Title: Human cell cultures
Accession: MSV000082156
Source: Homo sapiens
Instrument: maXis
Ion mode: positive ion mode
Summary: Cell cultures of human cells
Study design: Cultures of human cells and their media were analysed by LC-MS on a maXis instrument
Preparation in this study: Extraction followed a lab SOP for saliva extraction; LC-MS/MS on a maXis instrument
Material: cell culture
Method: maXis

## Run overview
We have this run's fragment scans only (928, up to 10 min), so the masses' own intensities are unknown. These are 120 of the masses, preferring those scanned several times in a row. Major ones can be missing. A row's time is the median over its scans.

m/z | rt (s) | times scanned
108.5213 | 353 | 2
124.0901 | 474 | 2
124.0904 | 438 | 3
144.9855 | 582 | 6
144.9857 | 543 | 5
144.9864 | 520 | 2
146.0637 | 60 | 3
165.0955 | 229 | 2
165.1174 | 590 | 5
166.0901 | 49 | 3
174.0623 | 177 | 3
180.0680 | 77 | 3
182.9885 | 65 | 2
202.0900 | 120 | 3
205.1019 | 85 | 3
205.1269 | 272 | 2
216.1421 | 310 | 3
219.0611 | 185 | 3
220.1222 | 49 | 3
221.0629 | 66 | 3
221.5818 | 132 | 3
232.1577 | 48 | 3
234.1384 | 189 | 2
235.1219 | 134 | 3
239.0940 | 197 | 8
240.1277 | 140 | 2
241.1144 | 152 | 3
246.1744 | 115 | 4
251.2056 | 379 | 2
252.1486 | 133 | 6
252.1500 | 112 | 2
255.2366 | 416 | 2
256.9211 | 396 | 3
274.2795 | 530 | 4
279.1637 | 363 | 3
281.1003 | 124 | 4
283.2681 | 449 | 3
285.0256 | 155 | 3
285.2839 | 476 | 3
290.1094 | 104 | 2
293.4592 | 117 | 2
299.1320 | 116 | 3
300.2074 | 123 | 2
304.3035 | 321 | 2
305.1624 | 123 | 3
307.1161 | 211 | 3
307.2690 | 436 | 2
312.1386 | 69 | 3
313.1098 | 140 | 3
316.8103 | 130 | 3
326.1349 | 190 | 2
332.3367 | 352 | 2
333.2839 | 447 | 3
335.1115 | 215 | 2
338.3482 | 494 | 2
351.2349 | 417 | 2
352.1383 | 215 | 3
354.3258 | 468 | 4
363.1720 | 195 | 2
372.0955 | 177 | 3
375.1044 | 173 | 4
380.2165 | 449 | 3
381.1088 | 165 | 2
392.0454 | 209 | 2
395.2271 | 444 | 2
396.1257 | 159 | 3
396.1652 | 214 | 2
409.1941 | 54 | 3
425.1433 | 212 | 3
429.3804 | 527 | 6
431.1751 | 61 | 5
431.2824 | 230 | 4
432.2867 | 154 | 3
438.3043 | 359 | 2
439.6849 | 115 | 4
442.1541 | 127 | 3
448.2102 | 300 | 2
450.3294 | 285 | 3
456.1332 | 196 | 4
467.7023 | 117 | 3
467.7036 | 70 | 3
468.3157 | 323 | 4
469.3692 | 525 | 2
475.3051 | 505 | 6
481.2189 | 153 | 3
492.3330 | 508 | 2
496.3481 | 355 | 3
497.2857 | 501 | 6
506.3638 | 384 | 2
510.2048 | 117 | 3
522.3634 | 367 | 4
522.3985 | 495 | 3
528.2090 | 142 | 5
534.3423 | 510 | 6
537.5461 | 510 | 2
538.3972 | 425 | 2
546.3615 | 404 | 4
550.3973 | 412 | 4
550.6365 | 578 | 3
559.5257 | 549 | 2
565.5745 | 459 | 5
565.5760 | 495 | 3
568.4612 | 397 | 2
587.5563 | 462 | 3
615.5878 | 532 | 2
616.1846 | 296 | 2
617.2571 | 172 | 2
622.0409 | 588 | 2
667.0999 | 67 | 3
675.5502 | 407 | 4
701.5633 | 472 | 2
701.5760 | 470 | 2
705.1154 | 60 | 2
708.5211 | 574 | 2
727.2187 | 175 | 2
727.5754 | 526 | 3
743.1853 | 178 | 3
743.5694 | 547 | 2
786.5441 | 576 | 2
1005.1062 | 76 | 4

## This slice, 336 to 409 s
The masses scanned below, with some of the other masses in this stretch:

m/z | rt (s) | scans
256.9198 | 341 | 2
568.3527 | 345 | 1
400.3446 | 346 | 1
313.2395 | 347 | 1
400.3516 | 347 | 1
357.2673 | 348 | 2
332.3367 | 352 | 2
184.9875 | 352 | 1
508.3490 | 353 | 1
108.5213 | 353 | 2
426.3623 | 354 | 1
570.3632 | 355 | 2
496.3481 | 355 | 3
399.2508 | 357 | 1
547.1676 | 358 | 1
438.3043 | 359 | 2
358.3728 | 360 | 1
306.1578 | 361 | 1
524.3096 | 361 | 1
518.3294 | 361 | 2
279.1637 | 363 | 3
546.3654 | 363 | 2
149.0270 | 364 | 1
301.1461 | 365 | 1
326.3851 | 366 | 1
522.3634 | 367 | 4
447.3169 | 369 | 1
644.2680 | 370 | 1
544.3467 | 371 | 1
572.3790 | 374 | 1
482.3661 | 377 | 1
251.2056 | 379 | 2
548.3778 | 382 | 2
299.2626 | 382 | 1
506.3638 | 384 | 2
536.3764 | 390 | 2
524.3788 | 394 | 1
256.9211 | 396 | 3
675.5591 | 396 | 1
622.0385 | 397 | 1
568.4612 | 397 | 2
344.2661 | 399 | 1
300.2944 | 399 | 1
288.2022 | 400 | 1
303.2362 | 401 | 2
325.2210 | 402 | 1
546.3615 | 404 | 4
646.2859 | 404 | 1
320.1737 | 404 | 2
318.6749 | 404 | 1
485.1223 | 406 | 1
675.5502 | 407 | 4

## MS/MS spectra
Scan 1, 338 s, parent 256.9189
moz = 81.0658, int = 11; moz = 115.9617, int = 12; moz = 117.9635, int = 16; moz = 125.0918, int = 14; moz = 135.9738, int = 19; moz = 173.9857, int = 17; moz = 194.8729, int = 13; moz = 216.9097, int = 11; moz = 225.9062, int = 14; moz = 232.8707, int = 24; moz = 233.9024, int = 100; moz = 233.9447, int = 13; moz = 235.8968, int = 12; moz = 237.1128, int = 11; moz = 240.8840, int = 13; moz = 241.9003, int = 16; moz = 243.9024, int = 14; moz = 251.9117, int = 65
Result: Likely inorganic or metal-containing ion. A better scan would help confirm this. Estimated probability 0.66.

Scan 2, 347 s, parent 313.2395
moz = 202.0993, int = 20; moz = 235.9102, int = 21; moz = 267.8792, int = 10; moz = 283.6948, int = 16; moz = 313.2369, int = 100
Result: Best ion formula, uncertain: C18H33O4+.

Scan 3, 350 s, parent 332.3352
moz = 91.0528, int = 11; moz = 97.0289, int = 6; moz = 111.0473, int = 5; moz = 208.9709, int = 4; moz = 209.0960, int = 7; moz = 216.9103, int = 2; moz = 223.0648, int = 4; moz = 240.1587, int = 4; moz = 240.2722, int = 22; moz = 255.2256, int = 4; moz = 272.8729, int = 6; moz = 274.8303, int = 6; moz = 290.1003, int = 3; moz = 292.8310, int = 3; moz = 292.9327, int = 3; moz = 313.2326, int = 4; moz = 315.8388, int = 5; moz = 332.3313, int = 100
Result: Likely Benzyl-dimethyl-tetradecylammonium, CCCCCCCCCCCCCC[N+](C)(C)Cc1ccccc1 or a close isomer (C23H42N, [M]+).

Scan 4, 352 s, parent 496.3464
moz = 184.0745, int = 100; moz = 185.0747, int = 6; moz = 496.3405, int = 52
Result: The ion is C24H51NO7P+. Estimated probability 0.99. Likely class: Glycerophospholipids.

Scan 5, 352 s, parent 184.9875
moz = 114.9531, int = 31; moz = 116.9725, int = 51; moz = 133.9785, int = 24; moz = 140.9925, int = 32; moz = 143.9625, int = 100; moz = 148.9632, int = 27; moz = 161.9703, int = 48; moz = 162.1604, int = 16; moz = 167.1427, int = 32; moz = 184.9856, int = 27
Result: Likely inorganic or metal-containing ion. A better scan would help confirm this. Estimated probability 0.78.

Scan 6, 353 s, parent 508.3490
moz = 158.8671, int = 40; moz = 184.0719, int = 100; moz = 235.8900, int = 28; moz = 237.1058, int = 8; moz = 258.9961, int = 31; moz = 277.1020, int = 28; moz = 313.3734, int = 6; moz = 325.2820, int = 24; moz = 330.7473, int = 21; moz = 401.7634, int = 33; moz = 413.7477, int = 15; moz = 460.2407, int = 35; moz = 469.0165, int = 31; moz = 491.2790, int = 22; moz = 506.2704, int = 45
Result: Best ion formula, uncertain: C25H51NO7P+. A better scan would help confirm this.

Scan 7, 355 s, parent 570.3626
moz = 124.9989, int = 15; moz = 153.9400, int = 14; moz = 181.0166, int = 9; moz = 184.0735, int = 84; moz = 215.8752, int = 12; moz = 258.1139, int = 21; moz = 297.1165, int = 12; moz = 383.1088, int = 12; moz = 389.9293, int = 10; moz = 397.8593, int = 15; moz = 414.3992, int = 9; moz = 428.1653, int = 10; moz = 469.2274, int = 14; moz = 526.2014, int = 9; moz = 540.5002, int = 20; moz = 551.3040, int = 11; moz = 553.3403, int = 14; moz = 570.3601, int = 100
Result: Tentatively the lipid LPC 22:5 (C30H52NO7P, [M+H]+).

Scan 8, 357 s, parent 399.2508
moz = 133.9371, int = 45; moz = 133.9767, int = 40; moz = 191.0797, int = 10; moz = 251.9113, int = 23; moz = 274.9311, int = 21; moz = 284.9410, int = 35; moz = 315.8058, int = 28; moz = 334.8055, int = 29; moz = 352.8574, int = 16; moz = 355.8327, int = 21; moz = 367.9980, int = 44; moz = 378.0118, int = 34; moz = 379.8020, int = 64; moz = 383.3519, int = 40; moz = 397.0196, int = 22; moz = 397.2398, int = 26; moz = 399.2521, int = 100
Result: Best ion formula, uncertain: C18H40O7P+. A better scan would help confirm this. Some main peaks are unassigned, so the spectrum may be mixed.

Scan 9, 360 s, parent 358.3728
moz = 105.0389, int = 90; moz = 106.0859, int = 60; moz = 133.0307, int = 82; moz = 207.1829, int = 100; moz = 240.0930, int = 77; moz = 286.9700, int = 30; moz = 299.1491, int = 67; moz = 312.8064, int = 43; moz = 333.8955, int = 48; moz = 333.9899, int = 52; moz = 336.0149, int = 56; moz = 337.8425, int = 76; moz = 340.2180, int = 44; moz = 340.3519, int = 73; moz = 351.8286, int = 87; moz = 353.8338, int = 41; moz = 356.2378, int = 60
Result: Best ion formula, uncertain: C22H48NO2+. A better scan would help confirm this.

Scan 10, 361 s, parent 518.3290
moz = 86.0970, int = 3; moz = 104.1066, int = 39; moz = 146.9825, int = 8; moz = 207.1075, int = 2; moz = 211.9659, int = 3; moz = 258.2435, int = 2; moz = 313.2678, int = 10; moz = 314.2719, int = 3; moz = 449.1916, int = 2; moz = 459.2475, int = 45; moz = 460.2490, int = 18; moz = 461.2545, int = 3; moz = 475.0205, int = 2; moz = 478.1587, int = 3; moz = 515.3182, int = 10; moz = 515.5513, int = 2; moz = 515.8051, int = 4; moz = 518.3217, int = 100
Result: Probably LPC 16:0, C24H50NO7P, as [M+Na]+. Estimated probability 0.89.
Fragment ions:
86.0970 C5H12N+
104.1066 C5H14NO+
146.9825 C2H5NaO4P+
258.2435 C15H32NO2+
459.2475 C21H41NaO7P+
518.3217 precursor

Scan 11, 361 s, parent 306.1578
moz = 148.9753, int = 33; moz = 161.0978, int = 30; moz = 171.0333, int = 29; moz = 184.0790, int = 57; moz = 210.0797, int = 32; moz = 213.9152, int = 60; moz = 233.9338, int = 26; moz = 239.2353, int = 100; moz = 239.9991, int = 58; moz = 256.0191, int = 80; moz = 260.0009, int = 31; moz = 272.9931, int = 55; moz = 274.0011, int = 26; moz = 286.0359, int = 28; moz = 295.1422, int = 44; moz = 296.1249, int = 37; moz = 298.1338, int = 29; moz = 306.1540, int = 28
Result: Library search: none. No formula scored well.

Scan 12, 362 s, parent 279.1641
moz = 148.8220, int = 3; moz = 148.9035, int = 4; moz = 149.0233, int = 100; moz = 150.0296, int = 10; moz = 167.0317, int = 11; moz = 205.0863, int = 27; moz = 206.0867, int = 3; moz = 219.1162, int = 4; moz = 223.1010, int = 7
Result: C16H23O4+; most likely C16H22O4 as [M+H]+. No structure assigned. Estimated probability 0.92. Likely class: Benzene and substituted derivatives. A better scan would help confirm this.
Candidates for C16H22O4 [M+H]+, with the chance of each:
Dibutyl phthalate, CCCCOC(=O)c1ccccc1C(=O)OCCCC (0.10)
none of these (0.90)
Fragment ions:
149.0233 C8H5O3+
205.0863 C12H13O3+

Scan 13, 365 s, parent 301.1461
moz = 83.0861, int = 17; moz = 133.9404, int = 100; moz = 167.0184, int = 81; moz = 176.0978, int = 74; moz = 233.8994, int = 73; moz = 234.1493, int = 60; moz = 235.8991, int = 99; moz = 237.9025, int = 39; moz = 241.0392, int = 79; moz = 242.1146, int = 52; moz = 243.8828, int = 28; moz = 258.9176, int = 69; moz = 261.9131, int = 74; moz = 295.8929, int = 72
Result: Comes out with scan 12, and the two masses fit one molecule, C16H22O4, as [M+H]+ there and [M+Na]+ here. That would make the ion C16H22NaO4+.

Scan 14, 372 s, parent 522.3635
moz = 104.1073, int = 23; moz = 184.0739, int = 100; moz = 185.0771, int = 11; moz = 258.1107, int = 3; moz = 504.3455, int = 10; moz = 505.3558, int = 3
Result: The ion is C26H53NO7P+. Estimated probability 1.00. Likely class: Glycerophospholipids.
Fragment ions:
104.1073 C5H14NO+
184.0739 C5H15NO4P+
504.3455 C26H51NO6P+

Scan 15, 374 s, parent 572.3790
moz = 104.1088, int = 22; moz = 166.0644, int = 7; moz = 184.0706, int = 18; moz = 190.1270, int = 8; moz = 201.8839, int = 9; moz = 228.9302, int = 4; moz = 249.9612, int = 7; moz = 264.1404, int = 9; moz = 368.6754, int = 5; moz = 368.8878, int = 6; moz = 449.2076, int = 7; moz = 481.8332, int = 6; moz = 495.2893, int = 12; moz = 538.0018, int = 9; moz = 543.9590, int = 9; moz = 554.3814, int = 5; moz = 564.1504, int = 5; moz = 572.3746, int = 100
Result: The ion is C30H55NO7P+. A better scan would help confirm this.

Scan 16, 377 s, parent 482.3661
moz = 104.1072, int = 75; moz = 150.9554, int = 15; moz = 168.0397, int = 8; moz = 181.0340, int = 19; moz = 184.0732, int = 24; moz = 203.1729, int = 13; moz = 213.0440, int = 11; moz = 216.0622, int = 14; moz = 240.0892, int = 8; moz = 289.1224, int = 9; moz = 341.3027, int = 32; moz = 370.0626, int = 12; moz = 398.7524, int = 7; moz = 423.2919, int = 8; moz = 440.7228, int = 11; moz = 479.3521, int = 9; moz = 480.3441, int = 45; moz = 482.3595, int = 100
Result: The ion is C24H53NO6P+. A better scan would help confirm this.

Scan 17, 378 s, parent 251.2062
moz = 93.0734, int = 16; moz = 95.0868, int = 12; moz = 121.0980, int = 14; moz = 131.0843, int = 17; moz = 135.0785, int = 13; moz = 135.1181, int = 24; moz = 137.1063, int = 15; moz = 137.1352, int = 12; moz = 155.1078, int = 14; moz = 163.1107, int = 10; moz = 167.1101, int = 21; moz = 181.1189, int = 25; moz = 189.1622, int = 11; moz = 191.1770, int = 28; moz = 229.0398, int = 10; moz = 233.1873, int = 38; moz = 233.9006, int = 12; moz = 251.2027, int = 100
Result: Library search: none. No formula scored well.

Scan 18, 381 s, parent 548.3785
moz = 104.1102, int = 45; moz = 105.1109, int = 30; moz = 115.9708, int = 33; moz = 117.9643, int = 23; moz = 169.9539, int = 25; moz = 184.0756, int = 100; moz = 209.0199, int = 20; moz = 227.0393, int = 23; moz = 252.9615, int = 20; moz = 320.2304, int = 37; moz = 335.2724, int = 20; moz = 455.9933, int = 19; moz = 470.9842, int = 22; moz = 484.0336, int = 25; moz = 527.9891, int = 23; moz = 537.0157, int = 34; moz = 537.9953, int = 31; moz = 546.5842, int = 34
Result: Best ion formula, uncertain: C28H55NO7P+. A better scan would help confirm this. Some main peaks are unassigned, so the spectrum may be mixed.

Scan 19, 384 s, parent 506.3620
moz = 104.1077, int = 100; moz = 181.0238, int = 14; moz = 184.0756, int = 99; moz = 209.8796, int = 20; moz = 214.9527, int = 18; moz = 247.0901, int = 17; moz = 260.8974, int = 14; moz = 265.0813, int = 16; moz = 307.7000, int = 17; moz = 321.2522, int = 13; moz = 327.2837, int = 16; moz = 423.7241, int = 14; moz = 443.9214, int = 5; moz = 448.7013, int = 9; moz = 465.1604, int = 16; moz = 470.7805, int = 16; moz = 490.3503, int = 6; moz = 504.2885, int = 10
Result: C26H53NO6P+; most likely C26H52NO6P as [M+H]+. No structure assigned. Estimated probability 0.79.
Fragment ions:
104.1077 C5H14NO+

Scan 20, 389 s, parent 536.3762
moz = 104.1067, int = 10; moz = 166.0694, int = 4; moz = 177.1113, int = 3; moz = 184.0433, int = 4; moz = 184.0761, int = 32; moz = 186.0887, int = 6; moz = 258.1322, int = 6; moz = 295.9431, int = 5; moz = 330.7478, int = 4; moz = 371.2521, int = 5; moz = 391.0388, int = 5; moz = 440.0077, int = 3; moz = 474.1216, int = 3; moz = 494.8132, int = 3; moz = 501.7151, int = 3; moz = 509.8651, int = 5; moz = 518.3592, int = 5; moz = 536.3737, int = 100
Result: LPC 19:1, C27H54NO7P, [M+H]+; lysophosphatidylcholine by its class-specific fragments.
Fragment ions:
104.1067 C5H14NO+
186.0887 C5H17NO4P+
518.3592 C27H53NO6P+
536.3737 precursor

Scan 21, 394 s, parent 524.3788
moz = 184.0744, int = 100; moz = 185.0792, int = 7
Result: The ion is C26H55NO7P+. Estimated probability 1.00.
Fragment ions:
184.0744 C5H15NO4P+

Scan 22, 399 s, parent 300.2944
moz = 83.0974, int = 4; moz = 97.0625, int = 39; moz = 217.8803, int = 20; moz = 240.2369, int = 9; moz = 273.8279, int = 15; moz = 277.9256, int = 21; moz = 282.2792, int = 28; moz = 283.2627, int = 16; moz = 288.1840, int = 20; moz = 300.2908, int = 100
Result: Best ion formula, uncertain: C18H38NO2+.

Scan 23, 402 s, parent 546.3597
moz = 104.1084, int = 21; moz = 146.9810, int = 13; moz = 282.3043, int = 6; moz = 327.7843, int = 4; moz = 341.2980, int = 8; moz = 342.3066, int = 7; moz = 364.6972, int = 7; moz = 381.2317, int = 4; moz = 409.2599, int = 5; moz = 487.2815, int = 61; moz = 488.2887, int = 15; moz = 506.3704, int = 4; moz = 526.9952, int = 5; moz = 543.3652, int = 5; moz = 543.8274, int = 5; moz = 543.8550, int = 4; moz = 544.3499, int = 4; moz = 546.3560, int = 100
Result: Tentatively the lipid LPC 18:0 (C26H54NO7P, [M+Na]+). A better scan would help confirm this. Estimated probability 0.53.
Fragment ions:
104.1084 C5H14NO+
146.9810 C2H5NaO4P+
487.2815 C23H45NaO7P+

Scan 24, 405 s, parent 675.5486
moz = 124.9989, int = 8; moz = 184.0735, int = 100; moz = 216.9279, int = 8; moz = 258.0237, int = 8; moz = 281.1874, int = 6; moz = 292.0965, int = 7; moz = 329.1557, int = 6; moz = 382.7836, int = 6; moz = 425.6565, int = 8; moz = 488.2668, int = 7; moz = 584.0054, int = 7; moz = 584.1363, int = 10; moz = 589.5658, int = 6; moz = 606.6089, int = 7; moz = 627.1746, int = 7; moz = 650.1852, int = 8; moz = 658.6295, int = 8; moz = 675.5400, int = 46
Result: Fragments are those of a sphingomyelin. Mass fits SM 32:1;O2, C37H75N2O6P, as [M+H]+.
Fragment ions:
184.0735 C5H15NO4P+
675.5400 precursor

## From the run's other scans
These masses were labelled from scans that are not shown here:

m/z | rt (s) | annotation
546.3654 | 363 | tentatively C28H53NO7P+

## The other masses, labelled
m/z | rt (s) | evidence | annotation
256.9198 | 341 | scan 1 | probably an inorganic or metal-containing ion
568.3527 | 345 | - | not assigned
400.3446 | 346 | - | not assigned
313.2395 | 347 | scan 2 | tentatively C18H33O4+
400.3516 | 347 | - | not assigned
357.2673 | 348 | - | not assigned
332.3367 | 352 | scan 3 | likely Benzyl-dimethyl-tetradecylammonium or an isomer, C23H42N [M]+, usually a lab contaminant
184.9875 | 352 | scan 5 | probably an inorganic or metal-containing ion
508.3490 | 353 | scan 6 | tentatively C25H51NO7P+
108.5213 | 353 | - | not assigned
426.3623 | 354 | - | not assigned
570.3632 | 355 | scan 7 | tentatively LPC 22:5, C30H52NO7P [M+H]+
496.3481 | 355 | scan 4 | C24H51NO7P+
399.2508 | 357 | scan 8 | tentatively C18H40O7P+ (the spectrum may be mixed)
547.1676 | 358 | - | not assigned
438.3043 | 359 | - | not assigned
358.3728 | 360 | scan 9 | tentatively C22H48NO2+
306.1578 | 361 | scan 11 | not assigned
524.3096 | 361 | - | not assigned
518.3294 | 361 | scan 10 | likely LPC 16:0, C24H50NO7P [M+Na]+
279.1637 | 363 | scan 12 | probably C16H22O4 [M+H]+
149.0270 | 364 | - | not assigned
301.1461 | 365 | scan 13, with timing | probably [M+Na]+ of the molecule that gives 279.1637 (C16H22O4)
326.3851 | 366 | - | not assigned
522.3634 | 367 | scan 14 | C26H53NO7P+
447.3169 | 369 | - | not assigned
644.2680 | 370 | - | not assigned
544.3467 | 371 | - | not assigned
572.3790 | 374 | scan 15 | probably C30H55NO7P+
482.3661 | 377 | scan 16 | probably C24H53NO6P+
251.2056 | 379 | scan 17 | not assigned
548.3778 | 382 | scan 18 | tentatively C28H55NO7P+ (the spectrum may be mixed)
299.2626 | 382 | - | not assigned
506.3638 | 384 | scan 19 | probably C26H52NO6P [M+H]+
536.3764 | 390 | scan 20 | LPC 19:1, C27H54NO7P [M+H]+
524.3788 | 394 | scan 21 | C26H55NO7P+
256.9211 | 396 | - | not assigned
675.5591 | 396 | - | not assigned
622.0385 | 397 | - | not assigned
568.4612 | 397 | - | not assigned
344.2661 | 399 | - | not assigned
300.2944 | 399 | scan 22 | tentatively C18H38NO2+
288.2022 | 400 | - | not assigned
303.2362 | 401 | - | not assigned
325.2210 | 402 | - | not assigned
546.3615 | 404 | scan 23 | tentatively LPC 18:0, C26H54NO7P [M+Na]+
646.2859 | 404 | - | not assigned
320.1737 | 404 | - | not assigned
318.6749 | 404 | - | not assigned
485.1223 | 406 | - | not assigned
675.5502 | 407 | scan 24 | SM 32:1;O2, C37H75N2O6P [M+H]+

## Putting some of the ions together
- At 363 s, 2 masses probably come from one molecule, C16H22O4: 279.1637 [M+H]+ and 301.1461 [M+Na]+.